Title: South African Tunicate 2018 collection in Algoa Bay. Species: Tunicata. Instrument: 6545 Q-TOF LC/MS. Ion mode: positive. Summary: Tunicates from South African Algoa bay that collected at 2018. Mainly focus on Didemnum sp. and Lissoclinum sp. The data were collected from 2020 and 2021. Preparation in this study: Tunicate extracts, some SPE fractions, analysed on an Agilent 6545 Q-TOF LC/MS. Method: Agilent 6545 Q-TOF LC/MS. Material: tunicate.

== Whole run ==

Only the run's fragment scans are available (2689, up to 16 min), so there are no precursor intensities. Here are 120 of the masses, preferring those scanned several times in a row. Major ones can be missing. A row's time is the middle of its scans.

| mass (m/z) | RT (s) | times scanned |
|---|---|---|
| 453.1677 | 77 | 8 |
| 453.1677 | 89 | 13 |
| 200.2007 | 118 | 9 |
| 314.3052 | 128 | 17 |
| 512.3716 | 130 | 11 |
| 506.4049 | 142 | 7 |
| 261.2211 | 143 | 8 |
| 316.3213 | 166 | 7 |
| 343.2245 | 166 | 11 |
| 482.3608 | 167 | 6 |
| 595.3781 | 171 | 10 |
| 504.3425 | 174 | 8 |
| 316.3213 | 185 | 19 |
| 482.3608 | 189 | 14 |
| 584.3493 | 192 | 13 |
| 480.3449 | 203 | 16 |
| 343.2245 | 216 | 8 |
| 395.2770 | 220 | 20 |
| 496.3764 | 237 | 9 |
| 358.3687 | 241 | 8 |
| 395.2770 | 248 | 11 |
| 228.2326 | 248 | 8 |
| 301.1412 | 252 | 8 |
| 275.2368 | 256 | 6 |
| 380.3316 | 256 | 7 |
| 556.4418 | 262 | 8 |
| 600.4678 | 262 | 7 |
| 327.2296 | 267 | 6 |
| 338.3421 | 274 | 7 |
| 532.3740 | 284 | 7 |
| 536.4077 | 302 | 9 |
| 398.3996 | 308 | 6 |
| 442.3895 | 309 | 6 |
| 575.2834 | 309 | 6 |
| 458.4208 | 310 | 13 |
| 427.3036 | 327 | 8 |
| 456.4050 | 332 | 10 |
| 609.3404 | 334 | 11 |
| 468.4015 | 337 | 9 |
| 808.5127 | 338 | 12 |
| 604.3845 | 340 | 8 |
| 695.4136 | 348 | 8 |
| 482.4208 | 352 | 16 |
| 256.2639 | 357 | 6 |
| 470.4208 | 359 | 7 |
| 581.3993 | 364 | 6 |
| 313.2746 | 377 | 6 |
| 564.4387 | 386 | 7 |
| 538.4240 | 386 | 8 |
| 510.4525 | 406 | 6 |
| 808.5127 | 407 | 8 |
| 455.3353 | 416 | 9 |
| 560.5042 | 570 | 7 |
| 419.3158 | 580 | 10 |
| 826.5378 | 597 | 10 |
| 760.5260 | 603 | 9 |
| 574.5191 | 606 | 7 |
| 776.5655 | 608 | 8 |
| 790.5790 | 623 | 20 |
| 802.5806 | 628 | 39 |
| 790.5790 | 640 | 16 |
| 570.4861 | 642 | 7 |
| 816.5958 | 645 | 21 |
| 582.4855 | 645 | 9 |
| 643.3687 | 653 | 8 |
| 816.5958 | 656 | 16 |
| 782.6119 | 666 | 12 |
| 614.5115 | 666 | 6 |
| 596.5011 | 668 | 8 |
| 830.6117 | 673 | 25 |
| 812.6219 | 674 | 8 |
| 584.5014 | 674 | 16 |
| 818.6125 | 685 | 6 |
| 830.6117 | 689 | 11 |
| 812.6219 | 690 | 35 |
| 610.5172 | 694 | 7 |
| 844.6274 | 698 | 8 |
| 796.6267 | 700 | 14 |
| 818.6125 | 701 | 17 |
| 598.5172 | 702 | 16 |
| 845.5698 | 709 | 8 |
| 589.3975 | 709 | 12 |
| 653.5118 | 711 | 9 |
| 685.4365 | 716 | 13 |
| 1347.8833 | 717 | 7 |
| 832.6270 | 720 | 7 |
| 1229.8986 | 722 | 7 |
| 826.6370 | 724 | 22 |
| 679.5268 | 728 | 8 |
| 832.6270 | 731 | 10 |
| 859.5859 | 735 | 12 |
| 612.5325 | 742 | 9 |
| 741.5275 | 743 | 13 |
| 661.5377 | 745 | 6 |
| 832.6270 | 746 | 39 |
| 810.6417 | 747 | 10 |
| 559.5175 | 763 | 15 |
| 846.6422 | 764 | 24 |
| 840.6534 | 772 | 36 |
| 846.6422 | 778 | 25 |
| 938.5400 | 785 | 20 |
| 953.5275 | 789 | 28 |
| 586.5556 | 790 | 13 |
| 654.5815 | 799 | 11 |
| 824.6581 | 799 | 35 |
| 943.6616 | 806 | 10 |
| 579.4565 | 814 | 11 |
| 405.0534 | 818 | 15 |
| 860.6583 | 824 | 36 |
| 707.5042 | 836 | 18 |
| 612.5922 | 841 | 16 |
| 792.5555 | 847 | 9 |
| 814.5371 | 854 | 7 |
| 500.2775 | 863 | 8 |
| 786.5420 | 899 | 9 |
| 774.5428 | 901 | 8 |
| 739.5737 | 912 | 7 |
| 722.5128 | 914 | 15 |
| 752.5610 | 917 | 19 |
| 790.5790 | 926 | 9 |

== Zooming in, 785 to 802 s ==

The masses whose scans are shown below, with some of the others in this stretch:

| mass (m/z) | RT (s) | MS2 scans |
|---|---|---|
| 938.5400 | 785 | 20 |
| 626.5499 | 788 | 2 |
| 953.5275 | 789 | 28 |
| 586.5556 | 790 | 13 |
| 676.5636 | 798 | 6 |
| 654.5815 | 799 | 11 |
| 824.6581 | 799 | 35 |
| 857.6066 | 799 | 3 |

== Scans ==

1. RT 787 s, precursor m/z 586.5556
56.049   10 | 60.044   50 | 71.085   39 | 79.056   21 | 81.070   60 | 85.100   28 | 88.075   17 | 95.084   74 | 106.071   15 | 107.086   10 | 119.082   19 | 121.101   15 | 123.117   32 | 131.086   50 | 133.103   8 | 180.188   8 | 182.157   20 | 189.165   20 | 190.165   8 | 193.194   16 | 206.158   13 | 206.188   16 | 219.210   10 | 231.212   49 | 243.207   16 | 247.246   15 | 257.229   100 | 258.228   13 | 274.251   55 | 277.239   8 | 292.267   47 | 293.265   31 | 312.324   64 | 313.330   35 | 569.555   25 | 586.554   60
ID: Tentative composition C39H72NO2+. A better scan would help confirm this.

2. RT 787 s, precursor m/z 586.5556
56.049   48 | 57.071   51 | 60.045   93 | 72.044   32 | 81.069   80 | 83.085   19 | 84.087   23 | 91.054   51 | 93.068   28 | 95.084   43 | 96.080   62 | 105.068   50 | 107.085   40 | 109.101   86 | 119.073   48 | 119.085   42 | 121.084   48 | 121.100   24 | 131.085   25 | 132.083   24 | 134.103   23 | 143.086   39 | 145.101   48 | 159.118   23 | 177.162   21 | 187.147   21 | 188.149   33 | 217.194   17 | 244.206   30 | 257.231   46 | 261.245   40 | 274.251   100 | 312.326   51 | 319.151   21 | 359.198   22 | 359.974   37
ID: Tentative composition C39H72NO2+. A better scan would help confirm this. (p = 0.81).
Annotated peaks: 81.069 C6H9+; 83.085 C6H11+; 91.054 C7H7+; 107.085 C8H11+; 109.101 C8H13+; 119.085 C9H11+; 131.085 C10H11+; 143.086 C11H11+; 145.101 C11H13+; 217.194 C16H25+; 244.206 C17H26N+; 261.245 C18H31N+•; 312.326 C20H42NO+

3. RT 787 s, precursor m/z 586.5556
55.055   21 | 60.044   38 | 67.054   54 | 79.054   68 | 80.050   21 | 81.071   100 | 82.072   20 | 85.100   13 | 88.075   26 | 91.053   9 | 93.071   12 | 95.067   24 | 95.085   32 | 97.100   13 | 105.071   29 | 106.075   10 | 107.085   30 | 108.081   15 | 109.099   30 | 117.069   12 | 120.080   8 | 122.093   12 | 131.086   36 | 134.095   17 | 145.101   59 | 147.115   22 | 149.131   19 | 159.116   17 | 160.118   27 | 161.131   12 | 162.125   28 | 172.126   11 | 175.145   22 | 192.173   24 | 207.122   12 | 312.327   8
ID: Tentative composition C39H72NO2+. (p = 0.87).
Annotated peaks: 55.055 C4H7+; 60.044 C2H6NO+; 67.054 C5H7+; 79.054 C6H7+; 80.050 C5H6N+; 81.071 C6H9+; 91.053 C7H7+; 93.071 C7H9+; 95.085 C7H11+; 105.071 C8H9+; 107.085 C8H11+; 108.081 C7H10N+; 117.069 C9H9+; 120.080 C8H10N+; 145.101 C11H13+; 312.327 C20H42NO+

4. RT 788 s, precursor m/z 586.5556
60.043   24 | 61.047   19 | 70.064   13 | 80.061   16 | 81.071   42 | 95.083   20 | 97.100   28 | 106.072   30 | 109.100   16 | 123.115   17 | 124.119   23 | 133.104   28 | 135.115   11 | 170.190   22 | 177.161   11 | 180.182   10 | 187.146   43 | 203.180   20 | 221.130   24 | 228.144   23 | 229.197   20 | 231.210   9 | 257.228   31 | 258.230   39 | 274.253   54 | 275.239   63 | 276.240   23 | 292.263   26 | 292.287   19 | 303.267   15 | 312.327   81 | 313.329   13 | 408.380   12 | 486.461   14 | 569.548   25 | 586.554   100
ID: Tentative composition C39H72NO2+.

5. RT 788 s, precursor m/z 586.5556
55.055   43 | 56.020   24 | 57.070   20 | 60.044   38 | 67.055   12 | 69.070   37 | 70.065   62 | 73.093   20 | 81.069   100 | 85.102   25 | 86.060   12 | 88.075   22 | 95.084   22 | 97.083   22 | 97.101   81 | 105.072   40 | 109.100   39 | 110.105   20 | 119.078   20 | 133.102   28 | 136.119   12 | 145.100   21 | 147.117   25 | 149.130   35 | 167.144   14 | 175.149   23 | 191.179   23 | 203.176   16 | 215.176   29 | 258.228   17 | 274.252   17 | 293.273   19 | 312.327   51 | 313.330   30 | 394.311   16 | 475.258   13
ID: Tentative composition C39H72NO2+. A better scan would help confirm this. (p = 0.85).
Annotated peaks: 55.055 C4H7+; 57.070 C4H9+; 67.055 C5H7+; 69.070 C5H9+; 81.069 C6H9+; 85.102 C6H13+; 97.101 C7H13+; 145.100 C11H13+; 147.117 C11H15+; 167.144 C11H19O+; 175.149 C13H19+; 191.179 C14H23+; 274.252 C19H32N+; 312.327 C20H42NO+

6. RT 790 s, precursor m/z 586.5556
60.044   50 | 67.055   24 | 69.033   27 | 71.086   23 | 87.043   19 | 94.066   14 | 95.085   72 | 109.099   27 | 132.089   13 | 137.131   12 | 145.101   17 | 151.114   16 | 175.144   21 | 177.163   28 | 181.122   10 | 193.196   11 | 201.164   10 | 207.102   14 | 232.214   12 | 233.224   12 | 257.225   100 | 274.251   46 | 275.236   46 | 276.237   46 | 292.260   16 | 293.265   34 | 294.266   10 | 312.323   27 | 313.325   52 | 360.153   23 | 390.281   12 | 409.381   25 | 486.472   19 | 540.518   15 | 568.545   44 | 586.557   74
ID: Tentative composition C39H72NO2+.

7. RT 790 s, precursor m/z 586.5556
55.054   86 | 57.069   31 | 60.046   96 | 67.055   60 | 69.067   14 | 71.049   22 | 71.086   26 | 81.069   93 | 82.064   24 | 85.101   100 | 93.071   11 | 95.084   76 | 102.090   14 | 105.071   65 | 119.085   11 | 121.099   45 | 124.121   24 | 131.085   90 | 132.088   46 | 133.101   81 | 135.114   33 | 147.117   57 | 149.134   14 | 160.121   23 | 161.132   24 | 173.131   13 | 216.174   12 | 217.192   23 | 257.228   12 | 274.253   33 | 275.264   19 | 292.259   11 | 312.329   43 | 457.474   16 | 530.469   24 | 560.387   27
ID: Tentative composition C39H72NO2+. (p = 0.60).
Annotated peaks: 55.054 C4H7+; 67.055 C5H7+; 71.049 C4H7O+; 71.086 C5H11+; 81.069 C6H9+; 85.101 C6H13+; 119.085 C9H11+; 131.085 C10H11+; 133.101 C10H13+; 147.117 C11H15+; 161.132 C12H17+; 216.174 C15H22N+; 274.253 C19H32N+; 457.474 C33H61+

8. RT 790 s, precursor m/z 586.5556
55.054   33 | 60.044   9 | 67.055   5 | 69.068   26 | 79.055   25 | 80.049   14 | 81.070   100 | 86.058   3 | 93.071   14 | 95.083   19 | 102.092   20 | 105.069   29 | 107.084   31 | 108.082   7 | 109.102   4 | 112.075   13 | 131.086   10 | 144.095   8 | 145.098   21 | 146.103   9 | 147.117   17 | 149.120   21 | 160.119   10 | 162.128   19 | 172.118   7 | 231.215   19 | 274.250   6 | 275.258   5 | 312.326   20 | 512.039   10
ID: Tentative composition C39H72NO2+. (p = 0.60).
Annotated peaks: 55.054 C4H7+; 67.055 C5H7+; 81.070 C6H9+; 93.071 C7H9+; 105.069 C8H9+; 131.086 C10H11+; 147.117 C11H15+; 162.128 C11H16N+; 312.326 C20H42NO+

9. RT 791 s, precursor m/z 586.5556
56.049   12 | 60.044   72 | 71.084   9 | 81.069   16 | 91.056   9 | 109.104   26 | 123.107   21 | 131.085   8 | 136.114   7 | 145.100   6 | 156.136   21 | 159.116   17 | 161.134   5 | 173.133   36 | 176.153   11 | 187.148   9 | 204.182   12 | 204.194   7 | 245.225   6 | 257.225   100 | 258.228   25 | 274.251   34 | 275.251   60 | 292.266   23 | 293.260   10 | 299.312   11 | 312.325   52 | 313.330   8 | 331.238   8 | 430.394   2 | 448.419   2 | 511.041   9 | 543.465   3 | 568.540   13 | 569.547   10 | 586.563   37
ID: Tentative composition C39H72NO2+. A better scan would help confirm this. (p = 0.81).
Annotated peaks: 81.069 C6H9+; 131.085 C10H11+; 145.100 C11H13+; 159.116 C12H15+; 173.133 C13H17+; 187.148 C14H19+; 245.225 C18H29+; 257.225 C19H29+; 312.325 C20H42NO+

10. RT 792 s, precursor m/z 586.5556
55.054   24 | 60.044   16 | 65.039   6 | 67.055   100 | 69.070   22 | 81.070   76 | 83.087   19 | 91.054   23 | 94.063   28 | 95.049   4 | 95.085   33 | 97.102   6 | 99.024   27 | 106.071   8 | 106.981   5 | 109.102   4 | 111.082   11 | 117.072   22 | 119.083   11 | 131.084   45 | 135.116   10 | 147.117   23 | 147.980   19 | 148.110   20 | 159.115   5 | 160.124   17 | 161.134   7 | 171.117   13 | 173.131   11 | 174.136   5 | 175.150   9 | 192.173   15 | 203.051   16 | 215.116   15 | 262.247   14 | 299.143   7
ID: Tentative composition C39H72NO2+. A better scan would help confirm this.

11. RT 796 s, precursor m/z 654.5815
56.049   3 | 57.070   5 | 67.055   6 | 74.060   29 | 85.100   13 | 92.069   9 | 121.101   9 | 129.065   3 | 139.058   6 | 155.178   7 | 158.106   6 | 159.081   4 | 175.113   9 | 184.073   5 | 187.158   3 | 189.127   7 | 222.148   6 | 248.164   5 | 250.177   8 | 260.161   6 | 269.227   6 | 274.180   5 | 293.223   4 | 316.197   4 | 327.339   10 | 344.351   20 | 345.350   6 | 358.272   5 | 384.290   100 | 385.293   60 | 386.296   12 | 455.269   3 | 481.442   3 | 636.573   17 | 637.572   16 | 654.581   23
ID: Tentative composition C43H76NO3+. (p = 0.60).
Annotated peaks: 57.070 C4H9+; 67.055 C5H7+; 74.060 C3H8NO+; 121.101 C9H13+; 159.081 C11H11O+; 189.127 C13H17O+; 222.148 C13H20NO2+; 248.164 C15H22NO2+; 269.227 C20H29+; 274.180 C17H24NO2+; 344.351 C21H46NO2+; 345.350 C25H45+; 358.272 C23H36NO2+; 384.290 C25H38NO2+; 636.573 C43H74NO2+ loss of H2O; 654.581 precursor

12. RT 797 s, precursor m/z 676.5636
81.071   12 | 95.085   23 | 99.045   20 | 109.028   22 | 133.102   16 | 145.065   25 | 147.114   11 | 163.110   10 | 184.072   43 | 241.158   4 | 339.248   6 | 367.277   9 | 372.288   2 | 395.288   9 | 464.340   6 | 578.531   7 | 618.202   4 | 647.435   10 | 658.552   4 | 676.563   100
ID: Fragments with one fitting formula: 109.028 C6H5O2+, 99.045 C5H7O2+, 95.085 C7H11+. Formula: undetermined. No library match.

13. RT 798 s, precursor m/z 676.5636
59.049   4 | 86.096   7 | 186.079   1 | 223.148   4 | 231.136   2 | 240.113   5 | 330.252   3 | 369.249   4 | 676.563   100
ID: Tentative composition C43H75NNaO3+. Another ion of the same compound would help confirm this. (p = 0.74).
Annotated peaks: 59.049 C3H7O+; 86.096 C5H12N+; 223.148 C17H19+; 231.136 C13H20NaO2+; 240.113 C14H17NaO2+•; 676.563 precursor

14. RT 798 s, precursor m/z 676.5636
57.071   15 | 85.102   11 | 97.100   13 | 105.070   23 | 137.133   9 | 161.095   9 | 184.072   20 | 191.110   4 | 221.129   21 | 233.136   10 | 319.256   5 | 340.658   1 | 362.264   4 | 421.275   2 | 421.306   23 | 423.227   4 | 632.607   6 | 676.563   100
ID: Fragments with one fitting formula: 137.133 C10H17+, 105.070 C8H9+, 97.100 C7H13+, 85.102 C6H13+. Formula candidates: C40H74N3O5+, score 0.08. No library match.

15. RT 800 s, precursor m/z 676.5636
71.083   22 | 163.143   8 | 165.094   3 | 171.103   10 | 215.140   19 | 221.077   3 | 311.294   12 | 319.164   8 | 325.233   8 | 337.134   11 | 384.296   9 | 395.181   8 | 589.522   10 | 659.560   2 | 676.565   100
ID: Tentative composition C43H75NNaO3+. Another ion of the same compound would help confirm this.

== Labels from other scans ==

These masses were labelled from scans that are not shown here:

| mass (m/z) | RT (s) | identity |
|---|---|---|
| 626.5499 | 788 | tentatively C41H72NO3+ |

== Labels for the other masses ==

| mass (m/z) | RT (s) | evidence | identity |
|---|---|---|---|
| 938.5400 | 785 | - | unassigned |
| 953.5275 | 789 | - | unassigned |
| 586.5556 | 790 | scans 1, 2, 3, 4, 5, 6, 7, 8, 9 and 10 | tentatively C39H72NO2+ |
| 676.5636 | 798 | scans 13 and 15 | tentatively C43H75NNaO3+ |
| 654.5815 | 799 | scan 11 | tentatively C43H76NO3+ |
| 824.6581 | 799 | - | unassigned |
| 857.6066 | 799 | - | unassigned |